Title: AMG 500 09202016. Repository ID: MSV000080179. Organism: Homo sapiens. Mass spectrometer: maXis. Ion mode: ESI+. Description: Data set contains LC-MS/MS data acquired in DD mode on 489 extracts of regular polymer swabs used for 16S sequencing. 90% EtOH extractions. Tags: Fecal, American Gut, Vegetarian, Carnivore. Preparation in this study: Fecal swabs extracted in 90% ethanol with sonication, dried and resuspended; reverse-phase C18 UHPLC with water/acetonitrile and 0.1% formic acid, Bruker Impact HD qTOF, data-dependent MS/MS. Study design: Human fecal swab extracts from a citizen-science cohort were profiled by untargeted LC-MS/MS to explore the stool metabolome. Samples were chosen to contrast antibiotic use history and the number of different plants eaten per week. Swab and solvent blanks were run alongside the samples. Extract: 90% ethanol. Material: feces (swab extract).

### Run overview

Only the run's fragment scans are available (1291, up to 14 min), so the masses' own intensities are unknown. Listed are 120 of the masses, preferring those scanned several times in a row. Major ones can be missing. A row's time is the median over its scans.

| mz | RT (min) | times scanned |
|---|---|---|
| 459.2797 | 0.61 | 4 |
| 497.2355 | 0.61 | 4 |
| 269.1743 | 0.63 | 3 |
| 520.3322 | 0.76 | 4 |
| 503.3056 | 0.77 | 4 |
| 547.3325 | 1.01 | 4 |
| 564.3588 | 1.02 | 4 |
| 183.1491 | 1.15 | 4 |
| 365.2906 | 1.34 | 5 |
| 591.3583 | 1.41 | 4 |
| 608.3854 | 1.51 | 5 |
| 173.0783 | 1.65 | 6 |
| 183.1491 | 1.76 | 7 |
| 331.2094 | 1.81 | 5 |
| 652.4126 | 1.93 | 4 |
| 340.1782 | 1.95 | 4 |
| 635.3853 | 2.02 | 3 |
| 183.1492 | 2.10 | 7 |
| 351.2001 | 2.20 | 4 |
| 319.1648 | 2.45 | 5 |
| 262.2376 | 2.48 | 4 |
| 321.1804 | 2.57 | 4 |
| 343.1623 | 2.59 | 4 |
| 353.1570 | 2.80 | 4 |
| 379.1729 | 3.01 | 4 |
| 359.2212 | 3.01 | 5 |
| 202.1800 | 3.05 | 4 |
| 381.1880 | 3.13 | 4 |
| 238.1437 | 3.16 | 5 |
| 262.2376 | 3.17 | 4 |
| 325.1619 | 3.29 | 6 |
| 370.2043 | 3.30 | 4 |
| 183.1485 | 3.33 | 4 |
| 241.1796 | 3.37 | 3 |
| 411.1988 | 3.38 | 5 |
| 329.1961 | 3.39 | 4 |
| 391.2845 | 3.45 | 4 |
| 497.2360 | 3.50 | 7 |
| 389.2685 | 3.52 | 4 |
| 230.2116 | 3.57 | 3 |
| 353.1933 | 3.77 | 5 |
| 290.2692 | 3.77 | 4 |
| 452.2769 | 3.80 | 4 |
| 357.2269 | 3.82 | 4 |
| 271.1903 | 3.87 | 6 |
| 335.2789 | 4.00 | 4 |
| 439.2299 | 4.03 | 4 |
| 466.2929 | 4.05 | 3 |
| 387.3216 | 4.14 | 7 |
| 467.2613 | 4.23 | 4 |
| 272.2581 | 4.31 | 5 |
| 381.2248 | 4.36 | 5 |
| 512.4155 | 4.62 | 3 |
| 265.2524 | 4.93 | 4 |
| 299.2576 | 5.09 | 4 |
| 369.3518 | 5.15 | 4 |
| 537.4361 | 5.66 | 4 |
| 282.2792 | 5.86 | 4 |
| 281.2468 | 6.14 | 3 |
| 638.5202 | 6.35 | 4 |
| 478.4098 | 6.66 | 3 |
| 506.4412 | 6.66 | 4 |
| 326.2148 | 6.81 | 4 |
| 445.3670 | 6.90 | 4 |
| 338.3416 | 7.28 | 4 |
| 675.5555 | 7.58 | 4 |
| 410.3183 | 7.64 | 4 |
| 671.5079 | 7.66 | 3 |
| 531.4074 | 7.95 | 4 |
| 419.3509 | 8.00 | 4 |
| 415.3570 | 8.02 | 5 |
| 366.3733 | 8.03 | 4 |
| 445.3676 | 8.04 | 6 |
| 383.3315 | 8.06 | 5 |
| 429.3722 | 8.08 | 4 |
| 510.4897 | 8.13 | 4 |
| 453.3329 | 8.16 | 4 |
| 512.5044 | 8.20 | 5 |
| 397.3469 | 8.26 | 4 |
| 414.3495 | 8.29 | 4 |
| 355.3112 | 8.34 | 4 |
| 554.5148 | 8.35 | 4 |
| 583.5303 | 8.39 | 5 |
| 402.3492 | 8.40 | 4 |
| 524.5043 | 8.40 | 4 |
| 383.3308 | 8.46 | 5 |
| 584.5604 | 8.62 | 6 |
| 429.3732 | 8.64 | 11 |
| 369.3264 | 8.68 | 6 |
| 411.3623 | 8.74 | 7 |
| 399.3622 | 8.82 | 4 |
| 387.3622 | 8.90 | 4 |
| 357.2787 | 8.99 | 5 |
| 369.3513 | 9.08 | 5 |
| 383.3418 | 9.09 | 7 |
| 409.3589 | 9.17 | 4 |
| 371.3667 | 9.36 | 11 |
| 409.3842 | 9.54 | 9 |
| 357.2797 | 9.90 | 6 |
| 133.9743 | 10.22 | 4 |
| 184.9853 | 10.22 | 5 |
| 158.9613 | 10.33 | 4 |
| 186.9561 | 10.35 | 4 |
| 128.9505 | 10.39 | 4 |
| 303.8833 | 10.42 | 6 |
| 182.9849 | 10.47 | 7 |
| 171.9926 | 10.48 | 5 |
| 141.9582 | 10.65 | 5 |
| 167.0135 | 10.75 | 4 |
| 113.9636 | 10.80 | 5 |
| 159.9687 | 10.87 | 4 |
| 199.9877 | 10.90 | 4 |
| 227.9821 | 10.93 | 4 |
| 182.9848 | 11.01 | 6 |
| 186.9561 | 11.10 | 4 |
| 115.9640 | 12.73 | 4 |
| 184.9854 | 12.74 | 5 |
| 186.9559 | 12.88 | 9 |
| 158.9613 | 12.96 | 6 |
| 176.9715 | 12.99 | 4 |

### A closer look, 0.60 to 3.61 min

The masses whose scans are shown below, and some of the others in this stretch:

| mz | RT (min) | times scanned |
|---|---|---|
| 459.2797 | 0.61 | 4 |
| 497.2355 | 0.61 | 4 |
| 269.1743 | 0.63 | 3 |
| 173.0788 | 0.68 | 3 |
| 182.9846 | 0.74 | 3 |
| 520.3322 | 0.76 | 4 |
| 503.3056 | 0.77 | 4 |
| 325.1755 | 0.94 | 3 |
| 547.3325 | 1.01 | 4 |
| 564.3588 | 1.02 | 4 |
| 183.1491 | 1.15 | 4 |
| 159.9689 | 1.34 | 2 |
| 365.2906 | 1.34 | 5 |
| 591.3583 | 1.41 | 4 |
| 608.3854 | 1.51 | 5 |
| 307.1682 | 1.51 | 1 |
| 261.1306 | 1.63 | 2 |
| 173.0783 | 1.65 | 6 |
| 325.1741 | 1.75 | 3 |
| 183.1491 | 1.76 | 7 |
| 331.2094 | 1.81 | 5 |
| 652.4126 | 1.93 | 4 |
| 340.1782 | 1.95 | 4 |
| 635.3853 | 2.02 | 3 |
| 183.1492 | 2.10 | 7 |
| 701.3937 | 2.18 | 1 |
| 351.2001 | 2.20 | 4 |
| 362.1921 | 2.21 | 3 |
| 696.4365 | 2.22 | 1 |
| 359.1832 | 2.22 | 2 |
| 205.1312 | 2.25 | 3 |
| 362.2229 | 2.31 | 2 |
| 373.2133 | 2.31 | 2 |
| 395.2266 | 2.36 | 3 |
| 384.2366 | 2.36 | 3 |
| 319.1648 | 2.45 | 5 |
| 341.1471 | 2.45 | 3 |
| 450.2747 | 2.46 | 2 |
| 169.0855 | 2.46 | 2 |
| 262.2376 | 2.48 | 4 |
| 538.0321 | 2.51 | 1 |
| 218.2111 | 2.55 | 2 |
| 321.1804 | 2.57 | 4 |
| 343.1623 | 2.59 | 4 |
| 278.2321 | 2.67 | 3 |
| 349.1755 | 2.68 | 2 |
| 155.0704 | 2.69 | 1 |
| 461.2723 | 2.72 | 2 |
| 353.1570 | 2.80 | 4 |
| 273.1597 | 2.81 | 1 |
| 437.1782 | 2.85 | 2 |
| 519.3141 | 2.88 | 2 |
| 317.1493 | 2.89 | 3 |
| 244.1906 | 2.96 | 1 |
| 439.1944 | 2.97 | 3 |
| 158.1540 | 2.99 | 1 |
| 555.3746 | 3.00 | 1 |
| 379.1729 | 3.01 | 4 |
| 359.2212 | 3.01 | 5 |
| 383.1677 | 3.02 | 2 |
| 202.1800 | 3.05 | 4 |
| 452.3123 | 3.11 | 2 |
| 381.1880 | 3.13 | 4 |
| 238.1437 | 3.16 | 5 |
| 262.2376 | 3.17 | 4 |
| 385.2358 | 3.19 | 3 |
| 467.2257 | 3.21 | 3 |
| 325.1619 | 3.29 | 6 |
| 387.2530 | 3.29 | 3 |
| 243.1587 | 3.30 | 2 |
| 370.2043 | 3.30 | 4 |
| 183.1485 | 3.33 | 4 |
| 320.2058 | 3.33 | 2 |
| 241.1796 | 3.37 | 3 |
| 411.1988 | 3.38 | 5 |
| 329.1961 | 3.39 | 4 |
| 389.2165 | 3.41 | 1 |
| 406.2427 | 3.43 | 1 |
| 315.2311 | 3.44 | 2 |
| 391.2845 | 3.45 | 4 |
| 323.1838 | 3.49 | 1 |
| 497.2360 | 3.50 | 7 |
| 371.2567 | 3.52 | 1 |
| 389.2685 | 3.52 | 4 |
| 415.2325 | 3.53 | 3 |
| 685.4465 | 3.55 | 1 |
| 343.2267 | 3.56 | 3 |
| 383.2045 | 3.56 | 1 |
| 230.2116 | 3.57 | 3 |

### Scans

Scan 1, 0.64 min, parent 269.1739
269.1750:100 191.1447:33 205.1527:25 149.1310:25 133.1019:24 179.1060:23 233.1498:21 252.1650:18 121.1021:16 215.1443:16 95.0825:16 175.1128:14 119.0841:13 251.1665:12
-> Ion formula C15H25O4+; adduct and structure open.

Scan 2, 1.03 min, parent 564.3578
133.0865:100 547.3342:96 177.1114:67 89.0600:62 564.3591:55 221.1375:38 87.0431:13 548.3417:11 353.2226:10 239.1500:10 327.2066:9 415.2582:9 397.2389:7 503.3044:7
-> Formula C24H50O13, ion [M+NH4]+. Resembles dodecaethylene glycol (OCCOCCOCCOCCOCCOCCOCCOCCOCCOCCOCCOCCO) but not peak for peak; possibly an isomer.
Assigned peaks:
87.0431 = C4H7O2+
89.0600 = C4H9O2+
133.0865 = C6H13O3+
177.1114 = C8H17O4+
221.1375 = C10H21O5+
503.3044 = C22H47O12+ loss of C2H7NO
547.3342 = C24H51O13+ loss of NH3
564.3591 = C24H54NO13+ precursor

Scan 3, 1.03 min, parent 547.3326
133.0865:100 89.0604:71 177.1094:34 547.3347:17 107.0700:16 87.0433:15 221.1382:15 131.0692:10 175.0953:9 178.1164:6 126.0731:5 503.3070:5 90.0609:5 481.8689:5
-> Elutes with scan 2, and the two masses fit one molecule, C24H50O13, as [M+NH4]+ there and [M+H]+ here. [M+H]+ of C24H50O13, probably dodecaethylene glycol, OCCOCCOCCOCCOCCOCCOCCOCCOCCOCCOCCOCCO. Estimated probability 0.78. Likely class: Organooxygen compounds. This scan alone may not settle the call.
Assigned peaks:
87.0433 = C4H7O2+
89.0604 = C4H9O2+
107.0700 = C4H11O3+
133.0865 = C6H13O3+
221.1382 = C10H21O5+
503.3070 = C22H47O12+ loss of C2H4O
547.3347 = C24H51O13+ precursor
Possible structures for C24H50O13 [M+H]+ (probability):
dodecaethylene glycol, OCCOCCOCCOCCOCCOCCOCCOCCOCCOCCOCCOCCO (0.78)
OCCOCCOCCOCCOCCOCCCCOCCOCCOCCOCCOCCOO (0.06)
not listed (0.16)

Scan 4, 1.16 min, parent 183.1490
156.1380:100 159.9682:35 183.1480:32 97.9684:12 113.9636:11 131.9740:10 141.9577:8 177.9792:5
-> C10H19N2O+; most likely C10H18N2O as [M+H]+. No structure assigned. Estimated probability 0.91.
Assigned peaks:
156.1380 = C9H18NO+ loss of HCN
183.1480 = C10H19N2O+ precursor

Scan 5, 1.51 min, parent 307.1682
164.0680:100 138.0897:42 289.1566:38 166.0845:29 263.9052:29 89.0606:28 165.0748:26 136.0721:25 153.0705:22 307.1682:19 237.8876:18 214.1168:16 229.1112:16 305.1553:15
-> By mass alone: 153.0705 C12H9+.

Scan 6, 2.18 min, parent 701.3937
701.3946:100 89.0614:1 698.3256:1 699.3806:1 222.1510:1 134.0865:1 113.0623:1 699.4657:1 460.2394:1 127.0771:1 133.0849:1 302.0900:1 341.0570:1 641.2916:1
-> Ion formula C30H62NaO16+; adduct and structure open. This ion alone may not settle the call.

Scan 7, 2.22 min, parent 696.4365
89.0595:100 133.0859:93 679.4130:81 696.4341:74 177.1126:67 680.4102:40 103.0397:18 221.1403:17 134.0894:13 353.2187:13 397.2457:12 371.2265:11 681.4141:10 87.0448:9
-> [M+NH4]+ of C30H62O16, probably HO-PEG15-OH, OCCOCCOCCOCCOCCOCCOCCOCCOCCOCCOCCOCCOCCOCCOCCO. Estimated probability 0.73.
Assigned peaks:
87.0448 = C4H7O2+
89.0595 = C4H9O2+
103.0397 = C4H7O3+
133.0859 = C6H13O3+
177.1126 = C8H17O4+
221.1403 = C13H19NO2+•
353.2187 = C19H31NO5+•
371.2265 = C16H35O9+
679.4130 = C30H63O16+ loss of NH3
696.4341 = C30H66NO16+ precursor
Possible structures for C30H62O16 [M+NH4]+ (probability):
HO-PEG15-OH, OCCOCCOCCOCCOCCOCCOCCOCCOCCOCCOCCOCCOCCOCCOCCO (0.73)
not listed (0.27)

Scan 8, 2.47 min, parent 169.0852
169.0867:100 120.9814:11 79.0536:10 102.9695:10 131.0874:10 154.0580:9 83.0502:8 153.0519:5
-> Ion formula probably C9H13O3+. This scan alone may not settle the call.

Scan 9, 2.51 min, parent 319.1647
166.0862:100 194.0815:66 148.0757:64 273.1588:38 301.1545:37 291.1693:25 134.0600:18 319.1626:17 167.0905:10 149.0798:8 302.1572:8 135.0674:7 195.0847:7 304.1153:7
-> C17H23N2O4+; most likely C17H22N2O4 as [M+H]+. No structure assigned. Estimated probability 0.95.
Assigned peaks:
134.0600 = C8H8NO+
148.0757 = C9H10NO+
166.0862 = C9H12NO2+
194.0815 = C10H12NO3+
273.1588 = C16H21N2O2+ loss of CH2O2
291.1693 = C16H23N2O3+ loss of CO
301.1545 = C17H21N2O3+ loss of H2O
319.1626 = C17H23N2O4+ precursor

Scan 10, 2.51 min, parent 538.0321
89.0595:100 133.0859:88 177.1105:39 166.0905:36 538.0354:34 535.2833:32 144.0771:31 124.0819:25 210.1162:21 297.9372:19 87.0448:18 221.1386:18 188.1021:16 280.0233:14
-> By mass alone: 133.0859 C6H13O3+, 89.0595 C4H9O2+, 87.0448 C4H7O2+.

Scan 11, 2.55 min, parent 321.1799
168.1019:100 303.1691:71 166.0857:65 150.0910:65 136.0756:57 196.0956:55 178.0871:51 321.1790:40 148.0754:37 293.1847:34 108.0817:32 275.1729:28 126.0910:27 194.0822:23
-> C17H25N2O4+; most likely C17H24N2O4 as [M+H]+. No structure assigned. Estimated probability 0.96.
Assigned peaks:
108.0817 = C7H10N+
126.0910 = C7H12NO+
136.0756 = C8H10NO+
148.0754 = C9H10NO+
150.0910 = C9H12NO+
166.0857 = C9H12NO2+
168.1019 = C9H14NO2+
178.0871 = C10H12NO2+
293.1847 = C16H25N2O3+ loss of CO
303.1691 = C17H23N2O3+ loss of H2O
321.1790 = C17H25N2O4+ precursor

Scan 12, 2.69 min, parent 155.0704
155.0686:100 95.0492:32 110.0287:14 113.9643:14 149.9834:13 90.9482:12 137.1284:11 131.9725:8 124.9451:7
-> Precursor loses C2H4O2 to 95.0492. By mass alone: 95.0492 C6H7O+.

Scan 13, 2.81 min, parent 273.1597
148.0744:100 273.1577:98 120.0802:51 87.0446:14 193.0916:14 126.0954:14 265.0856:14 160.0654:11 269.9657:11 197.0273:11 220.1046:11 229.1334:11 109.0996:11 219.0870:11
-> By mass alone: 120.0802 C8H10N+, 87.0446 C4H7O2+.

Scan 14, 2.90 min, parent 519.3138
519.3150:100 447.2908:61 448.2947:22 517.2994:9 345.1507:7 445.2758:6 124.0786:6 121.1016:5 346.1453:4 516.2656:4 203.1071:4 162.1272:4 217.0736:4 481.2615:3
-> Ion formula probably C24H48NaO10+. Estimated probability 0.58.
Assigned peaks:
121.1016 = C9H13+
203.1071 = C13H15O2+
345.1507 = C14H26NaO8+
445.2758 = C21H42NaO8+ loss of C3H6O2
447.2908 = C21H44NaO8+ loss of C3H4O2
519.3150 = C24H48NaO10+ precursor

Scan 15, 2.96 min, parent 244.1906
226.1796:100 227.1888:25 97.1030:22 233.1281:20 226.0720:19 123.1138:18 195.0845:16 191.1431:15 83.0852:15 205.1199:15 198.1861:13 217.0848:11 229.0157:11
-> C13H26NO3+; most likely C13H25NO3 as [M+H]+. No structure assigned. Estimated probability 0.77.
Assigned peaks:
83.0852 = C6H11+
191.1431 = C13H19O+ loss of 2 H2O + NH3
198.1861 = C12H24NO+ loss of CH2O2
226.1796 = C13H24NO2+ loss of H2O
Possible structures for C13H25NO3 [M+H]+ (probability):
N-Undecanoylglycine, CCCCCCCCCCC(=O)NCC(=O)O (0.11)
not listed (0.89)

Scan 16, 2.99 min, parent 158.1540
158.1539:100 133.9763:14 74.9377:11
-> Ion formula probably C9H20NO+. This scan alone may not settle the call.

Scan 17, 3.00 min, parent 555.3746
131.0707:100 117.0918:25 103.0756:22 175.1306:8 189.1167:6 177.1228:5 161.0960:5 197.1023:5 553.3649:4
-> Tentative formulas, best first: C28H51N4O7+ 0.10. By mass alone: 131.0707 C6H11O3+, 117.0918 C6H13O2+, 103.0756 C5H11O2+.

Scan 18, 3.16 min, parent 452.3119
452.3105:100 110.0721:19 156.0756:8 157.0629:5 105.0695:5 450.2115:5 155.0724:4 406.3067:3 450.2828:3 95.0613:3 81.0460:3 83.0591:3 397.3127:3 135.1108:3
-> C24H42N3O5+; most likely C24H41N3O5 as [M+H]+. No structure assigned. Estimated probability 0.75.
Assigned peaks:
95.0613 = C5H7N2+
105.0695 = C8H9+
110.0721 = C5H8N3+
155.0724 = C11H9N+•
157.0629 = C9H7N3+•
406.3067 = C23H40N3O3+ loss of CH2O2
452.3105 = C24H42N3O5+ precursor
Possible structures for C24H41N3O5 [M+H]+ (probability):
O=C(O)CCCCCCCCCCCCCCCCC(=O)NC(Cc1cnc[nH]1)C(=O)O (in silico) (0.21)
not listed (0.79)

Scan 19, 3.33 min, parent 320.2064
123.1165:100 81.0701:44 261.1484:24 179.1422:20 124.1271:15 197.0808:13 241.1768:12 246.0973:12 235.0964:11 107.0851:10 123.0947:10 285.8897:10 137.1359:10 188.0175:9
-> Ion formula probably C15H30NO6+. Estimated probability 0.83.
Assigned peaks:
81.0701 = C6H9+
107.0851 = C8H11+
123.1165 = C9H15+
179.1422 = C12H19O+

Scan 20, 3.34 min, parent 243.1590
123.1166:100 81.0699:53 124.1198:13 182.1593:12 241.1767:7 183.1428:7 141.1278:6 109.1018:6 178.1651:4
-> C13H23O4+; most likely C13H22O4 as [M+H]+. No structure assigned. This scan alone may not settle the call. Estimated probability 0.88.
Assigned peaks:
81.0699 = C6H9+
109.1018 = C8H13+
123.1166 = C9H15+
141.1278 = C9H17O+

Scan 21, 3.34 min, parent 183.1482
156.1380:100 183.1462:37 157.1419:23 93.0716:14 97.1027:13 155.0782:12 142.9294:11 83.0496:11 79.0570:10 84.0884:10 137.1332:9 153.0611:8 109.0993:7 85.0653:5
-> C10H19N2O+; most likely C10H18N2O as [M+H]+. No structure assigned. This scan alone may not settle the call. Estimated probability 0.90.
Assigned peaks:
83.0496 = C5H7O+
85.0653 = C5H9O+ loss of C5H10N2
156.1380 = C9H18NO+ loss of HCN

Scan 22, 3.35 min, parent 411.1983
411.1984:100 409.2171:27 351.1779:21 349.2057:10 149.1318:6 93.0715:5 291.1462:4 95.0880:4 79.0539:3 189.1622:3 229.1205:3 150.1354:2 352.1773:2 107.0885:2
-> Ion formula probably C19H32NaO8+.

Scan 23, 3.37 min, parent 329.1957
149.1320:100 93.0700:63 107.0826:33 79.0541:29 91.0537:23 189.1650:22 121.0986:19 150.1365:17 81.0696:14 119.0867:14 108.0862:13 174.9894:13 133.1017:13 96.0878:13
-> Ion formula probably C17H29O6+. Estimated probability 0.59.
Assigned peaks:
79.0541 = C6H7+
81.0696 = C6H9+
91.0537 = C7H7+
93.0700 = C7H9+
133.1017 = C10H13+
149.1320 = C11H17+

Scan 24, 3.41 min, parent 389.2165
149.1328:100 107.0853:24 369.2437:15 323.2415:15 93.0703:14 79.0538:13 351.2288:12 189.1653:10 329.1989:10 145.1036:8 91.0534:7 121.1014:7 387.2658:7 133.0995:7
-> Ion formula probably C19H33O8+. This ion alone may not settle the call. Estimated probability 0.84.
Assigned peaks:
79.0538 = C6H7+
91.0534 = C7H7+
93.0703 = C7H9+
107.0853 = C8H11+
121.1014 = C9H13+
149.1328 = C11H17+

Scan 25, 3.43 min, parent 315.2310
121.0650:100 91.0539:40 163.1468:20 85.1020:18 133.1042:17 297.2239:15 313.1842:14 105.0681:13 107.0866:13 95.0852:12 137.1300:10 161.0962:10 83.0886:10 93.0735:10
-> C21H31O2+; most likely C21H30O2 as [M+H]+. No structure assigned. Estimated probability 0.81.
Assigned peaks:
85.1020 = C6H13+
91.0539 = C7H7+
95.0852 = C7H11+
121.0650 = C8H9O+
161.0962 = C11H13O+
Possible structures for C21H30O2 [M+H]+ (probability):
CC1CC2C3CCC4=CC(=O)C=CC4(C)C3CCC2(C)C1(C)O (0.14)
CCC1(O)CCC2C3CCC4=CC(=O)C=CC4(C)C3CCC21C (0.10)
17beta-Hydroxy-7alpha,17-dimethylandrosta-1,4-dien-3-one, CC1CC2=CC(=O)C=CC2(C)C2CCC3(C)C(CCC3(C)O)C12 (0.10)
not listed (0.66)

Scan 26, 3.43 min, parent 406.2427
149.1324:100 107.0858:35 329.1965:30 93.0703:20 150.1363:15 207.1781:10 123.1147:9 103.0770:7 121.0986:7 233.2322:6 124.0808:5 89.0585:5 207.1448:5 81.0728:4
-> C19H36NO8+; most likely C19H32O8 as [M+NH4]+. No structure assigned. This scan alone may not settle the call. Estimated probability 0.76.
Assigned peaks:
93.0703 = C7H9+
107.0858 = C8H11+
149.1324 = C11H17+
329.1965 = C17H29O6+ loss of C2H7NO2

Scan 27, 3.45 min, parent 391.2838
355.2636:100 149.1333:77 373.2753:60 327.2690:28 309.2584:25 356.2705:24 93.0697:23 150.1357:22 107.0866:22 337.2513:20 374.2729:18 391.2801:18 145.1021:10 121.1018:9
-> C24H39O4+; most likely C24H38O4 as [M+H]+. No structure assigned. Estimated probability 0.94. Likely class: Steroids and steroid derivatives.
Assigned peaks:
93.0697 = C7H9+
121.1018 = C9H13+
145.1021 = C11H13+
149.1333 = C11H17+
309.2584 = C23H33+
327.2690 = C23H35O+ loss of CH2O2 + H2O
337.2513 = C24H33O+ loss of 3 H2O
355.2636 = C24H35O2+ loss of 2 H2O
356.2705 = C24H36O2+•
373.2753 = C24H37O3+ loss of H2O
391.2801 = C24H39O4+ precursor
Possible structures for C24H38O4 [M+H]+ (probability):
12-Ketolithocholic acid, CC(CCC(=O)O)C1CCC2C3CCC4CC(O)CCC4(C)C3CC(=O)C12C (0.20)
3beta-Hydroxy-11-oxo-5beta-cholan-24-oic Acid, CC(CCC(=O)O)C1CCC2C3CCC4CC(O)CCC4(C)C3C(=O)CC12C (0.06)
3a,7k-chenodeoxy-cholic-acid, CC(CCC(=O)O)C1CCC2C3C(=O)CC4CC(O)CCC4(C)C3CCC12C (0.06)
7beta-Hydroxy-12-oxo-5beta-cholan-24-oic Acid, CC(CCC(=O)O)C1CCC2C3C(O)CC4CCCCC4(C)C3CC(=O)C12C (0.03)
not listed (0.65)

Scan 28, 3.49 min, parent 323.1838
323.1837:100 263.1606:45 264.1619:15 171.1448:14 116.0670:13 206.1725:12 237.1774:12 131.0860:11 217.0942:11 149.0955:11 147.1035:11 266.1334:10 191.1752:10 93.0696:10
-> Ion formula probably C16H28NaO5+. This scan alone may not settle the call.

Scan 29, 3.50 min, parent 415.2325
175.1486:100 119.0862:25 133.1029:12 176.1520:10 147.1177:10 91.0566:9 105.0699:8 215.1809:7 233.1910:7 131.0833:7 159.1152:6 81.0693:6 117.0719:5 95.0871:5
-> Ion formula probably C21H35O8+. This scan alone may not settle the call. Estimated probability 0.79.
Assigned peaks:
81.0693 = C6H9+
105.0699 = C8H9+
119.0862 = C9H11+
147.1177 = C11H15+
175.1486 = C13H19+
233.1910 = C16H25O+

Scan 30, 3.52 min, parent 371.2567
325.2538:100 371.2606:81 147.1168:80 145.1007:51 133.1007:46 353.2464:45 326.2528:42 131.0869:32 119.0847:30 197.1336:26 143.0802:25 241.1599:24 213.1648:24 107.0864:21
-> Precursor loses H2O to 353.2464. By mass alone: 147.1168 C11H15+, 145.1007 C11H13+, 133.1007 C10H13+.

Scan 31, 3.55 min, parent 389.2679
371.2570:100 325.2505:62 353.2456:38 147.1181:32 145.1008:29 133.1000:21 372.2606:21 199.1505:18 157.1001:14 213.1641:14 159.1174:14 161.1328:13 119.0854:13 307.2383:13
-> Ion formula C24H37O4+; adduct and structure open. This scan alone may not settle the call.

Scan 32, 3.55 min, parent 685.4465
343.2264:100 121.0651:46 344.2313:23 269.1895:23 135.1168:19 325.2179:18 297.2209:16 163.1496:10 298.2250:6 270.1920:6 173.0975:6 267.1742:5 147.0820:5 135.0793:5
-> Ion formula C44H61O6+; adduct and structure open. Estimated probability 0.93.
Assigned peaks:
121.0651 = C8H9O+
135.1168 = C10H15+
267.1742 = C19H23O+
269.1895 = C19H25O+
297.2209 = C21H29O+
343.2264 = C22H31O3+

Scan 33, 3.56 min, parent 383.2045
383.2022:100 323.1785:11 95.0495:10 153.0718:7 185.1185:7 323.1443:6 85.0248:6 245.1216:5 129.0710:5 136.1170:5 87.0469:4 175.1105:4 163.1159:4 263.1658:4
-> By mass alone: 95.0495 C6H7O+.

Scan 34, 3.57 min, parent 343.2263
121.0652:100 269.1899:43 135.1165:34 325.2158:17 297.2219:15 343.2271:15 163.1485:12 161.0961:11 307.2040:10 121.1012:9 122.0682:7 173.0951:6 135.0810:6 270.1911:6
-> Ion formula C22H31O3+; adduct and structure open. Estimated probability 1.00.
Assigned peaks:
121.0652 = C8H9O+
121.1012 = C9H13+
135.0810 = C9H11O+
135.1165 = C10H15+
161.0961 = C11H13O+
163.1485 = C12H19+
173.0951 = C12H13O+
269.1899 = C19H25O+ loss of C3H6O2
297.2219 = C21H29O+ loss of CH2O2
325.2158 = C22H29O2+ loss of H2O
343.2271 = C22H31O3+ precursor

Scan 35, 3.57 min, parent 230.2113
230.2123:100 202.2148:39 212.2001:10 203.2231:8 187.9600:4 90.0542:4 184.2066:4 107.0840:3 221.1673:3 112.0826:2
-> Ion formula C13H28NO2+; adduct and structure open. This scan alone may not settle the call.

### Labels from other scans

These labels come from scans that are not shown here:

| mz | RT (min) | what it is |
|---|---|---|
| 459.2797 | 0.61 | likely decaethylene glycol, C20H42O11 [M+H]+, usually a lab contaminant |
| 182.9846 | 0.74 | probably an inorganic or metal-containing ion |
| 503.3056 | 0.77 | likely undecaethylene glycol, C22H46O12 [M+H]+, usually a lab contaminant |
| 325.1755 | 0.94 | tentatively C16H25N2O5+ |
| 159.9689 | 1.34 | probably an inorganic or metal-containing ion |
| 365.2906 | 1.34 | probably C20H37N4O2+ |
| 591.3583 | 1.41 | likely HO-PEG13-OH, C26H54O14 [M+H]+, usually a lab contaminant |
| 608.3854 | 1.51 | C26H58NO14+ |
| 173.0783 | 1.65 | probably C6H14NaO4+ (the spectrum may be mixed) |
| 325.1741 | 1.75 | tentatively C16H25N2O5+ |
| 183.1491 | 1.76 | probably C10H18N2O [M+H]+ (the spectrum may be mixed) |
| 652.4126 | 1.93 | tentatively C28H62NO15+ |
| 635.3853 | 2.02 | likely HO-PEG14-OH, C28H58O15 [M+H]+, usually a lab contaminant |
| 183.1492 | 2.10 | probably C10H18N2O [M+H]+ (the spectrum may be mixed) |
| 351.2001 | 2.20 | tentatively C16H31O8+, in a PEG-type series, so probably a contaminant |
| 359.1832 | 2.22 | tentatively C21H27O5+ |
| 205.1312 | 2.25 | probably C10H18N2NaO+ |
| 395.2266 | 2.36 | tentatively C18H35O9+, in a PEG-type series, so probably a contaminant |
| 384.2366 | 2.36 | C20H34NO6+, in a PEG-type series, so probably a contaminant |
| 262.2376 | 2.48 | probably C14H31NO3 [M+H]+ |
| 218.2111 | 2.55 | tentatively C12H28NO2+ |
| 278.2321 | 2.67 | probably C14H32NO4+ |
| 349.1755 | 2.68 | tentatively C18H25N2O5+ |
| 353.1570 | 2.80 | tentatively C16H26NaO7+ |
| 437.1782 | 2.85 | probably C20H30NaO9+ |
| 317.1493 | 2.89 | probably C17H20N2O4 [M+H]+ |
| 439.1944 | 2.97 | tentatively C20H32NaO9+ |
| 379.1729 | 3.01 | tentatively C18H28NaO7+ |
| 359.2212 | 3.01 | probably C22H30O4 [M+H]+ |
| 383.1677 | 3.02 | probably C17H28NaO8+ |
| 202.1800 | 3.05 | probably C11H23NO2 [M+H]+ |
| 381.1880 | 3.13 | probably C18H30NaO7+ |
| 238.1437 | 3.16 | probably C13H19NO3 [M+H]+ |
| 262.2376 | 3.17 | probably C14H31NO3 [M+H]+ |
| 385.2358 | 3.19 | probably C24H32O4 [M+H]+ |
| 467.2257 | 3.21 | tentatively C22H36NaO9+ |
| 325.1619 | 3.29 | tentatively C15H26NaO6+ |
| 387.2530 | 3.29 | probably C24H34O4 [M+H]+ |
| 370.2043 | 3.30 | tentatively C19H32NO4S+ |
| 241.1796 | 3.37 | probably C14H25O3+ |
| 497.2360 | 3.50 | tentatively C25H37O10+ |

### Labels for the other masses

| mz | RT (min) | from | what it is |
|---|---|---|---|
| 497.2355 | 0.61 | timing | probably [M+K]+ of the molecule that gives 459.2797 (likely decaethylene glycol), usually a lab contaminant |
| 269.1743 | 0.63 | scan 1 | probably C15H25O4+ |
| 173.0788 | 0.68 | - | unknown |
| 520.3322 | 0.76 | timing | probably [M+NH4]+ of the molecule that gives 503.3056 (likely undecaethylene glycol), usually a lab contaminant |
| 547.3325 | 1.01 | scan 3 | likely dodecaethylene glycol, C24H50O13 [M+H]+, usually a lab contaminant |
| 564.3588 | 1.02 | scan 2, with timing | probably [M+NH4]+ of the molecule that gives 547.3325 (likely dodecaethylene glycol), usually a lab contaminant |
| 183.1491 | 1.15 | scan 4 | probably C10H18N2O [M+H]+ |
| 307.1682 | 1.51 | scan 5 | unknown |
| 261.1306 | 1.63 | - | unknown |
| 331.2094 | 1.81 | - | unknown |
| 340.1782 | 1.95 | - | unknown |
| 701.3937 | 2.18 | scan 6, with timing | probably [M+Na]+ of the molecule that gives 696.4365 (likely HO-PEG15-OH), usually a lab contaminant |
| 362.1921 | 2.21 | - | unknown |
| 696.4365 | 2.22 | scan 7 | likely HO-PEG15-OH, C30H62O16 [M+NH4]+, usually a lab contaminant |
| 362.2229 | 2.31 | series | probably a PEG-type polymer or detergent, in a series 44.026 Da apart in neutral mass |
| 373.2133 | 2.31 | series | probably a PEG-type polymer or detergent, in a series 44.026 Da apart in neutral mass |
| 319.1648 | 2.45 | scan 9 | probably C17H22N2O4 [M+H]+ |
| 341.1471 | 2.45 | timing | probably [M+Na]+ of the molecule that gives 319.1648 (C17H22N2O4) |
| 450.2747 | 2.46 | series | probably a PEG-type polymer or detergent, in a series 44.026 Da apart in neutral mass |
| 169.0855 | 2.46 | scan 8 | tentatively C9H13O3+ |
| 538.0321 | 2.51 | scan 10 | unknown |
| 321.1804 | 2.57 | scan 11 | probably C17H24N2O4 [M+H]+ |
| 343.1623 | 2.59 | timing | probably [M+Na]+ of the molecule that gives 321.1804 (C17H24N2O4) |
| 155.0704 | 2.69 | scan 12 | unknown |
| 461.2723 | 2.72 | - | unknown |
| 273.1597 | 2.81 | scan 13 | unknown |
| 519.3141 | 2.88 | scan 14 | tentatively C24H48NaO10+ |
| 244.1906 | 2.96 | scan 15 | probably C13H25NO3 [M+H]+ |
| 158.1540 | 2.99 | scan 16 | tentatively C9H20NO+ |
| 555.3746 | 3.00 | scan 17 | unknown |
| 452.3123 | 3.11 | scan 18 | probably C24H41N3O5 [M+H]+ |
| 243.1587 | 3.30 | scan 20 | probably C13H22O4 [M+H]+ |
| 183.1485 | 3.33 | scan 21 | probably C10H18N2O [M+H]+ |
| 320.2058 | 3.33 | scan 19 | tentatively C15H30NO6+ |
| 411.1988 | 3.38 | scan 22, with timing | probably [M+Na]+ of the molecule that gives 406.2427 (C19H32O8) |
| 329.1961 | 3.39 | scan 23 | tentatively C17H29O6+ |
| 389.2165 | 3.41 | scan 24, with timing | probably [M+H]+ of the molecule that gives 406.2427 (C19H32O8) |
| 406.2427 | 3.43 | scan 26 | probably C19H32O8 [M+NH4]+ |
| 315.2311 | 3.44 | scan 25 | probably C21H30O2 [M+H]+ |
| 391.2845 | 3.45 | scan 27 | probably C24H38O4 [M+H]+ |
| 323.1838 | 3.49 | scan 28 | tentatively C16H28NaO5+ |
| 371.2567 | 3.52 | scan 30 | unknown |
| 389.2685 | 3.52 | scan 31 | probably C24H37O4+ |
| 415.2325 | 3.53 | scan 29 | tentatively C21H35O8+ |
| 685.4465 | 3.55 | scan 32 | C44H61O6+ |
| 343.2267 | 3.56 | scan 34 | C22H31O3+ |
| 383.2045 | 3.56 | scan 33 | unknown |
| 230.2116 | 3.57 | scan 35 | probably C13H28NO2+ |

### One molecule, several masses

- At 0.61 min, 2 masses probably come from one molecule, likely decaethylene glycol (C20H42O11), usually a lab contaminant: 459.2797 [M+H]+ and 497.2355 [M+K]+.
- At 0.77 min, 2 masses probably come from one molecule, likely undecaethylene glycol (C22H46O12), usually a lab contaminant: 503.3056 [M+H]+ and 520.3322 [M+NH4]+.
- At 1.01 min, 2 masses probably come from one molecule, likely dodecaethylene glycol (C24H50O13), usually a lab contaminant: 547.3325 [M+H]+ and 564.3588 [M+NH4]+.
- At 2.22 min, 2 masses probably come from one molecule, likely HO-PEG15-OH (C30H62O16), usually a lab contaminant: 696.4365 [M+NH4]+ and 701.3937 [M+Na]+.
- At 2.45 min, 2 masses probably come from one molecule, C17H22N2O4: 319.1648 [M+H]+ and 341.1471 [M+Na]+.
- At 2.57 min, 2 masses probably come from one molecule, C17H24N2O4: 321.1804 [M+H]+ and 343.1623 [M+Na]+.
- At 3.43 min, 3 masses probably come from one molecule, C19H32O8: 406.2427 [M+NH4]+, 389.2165 [M+H]+ and 411.1988 [M+Na]+.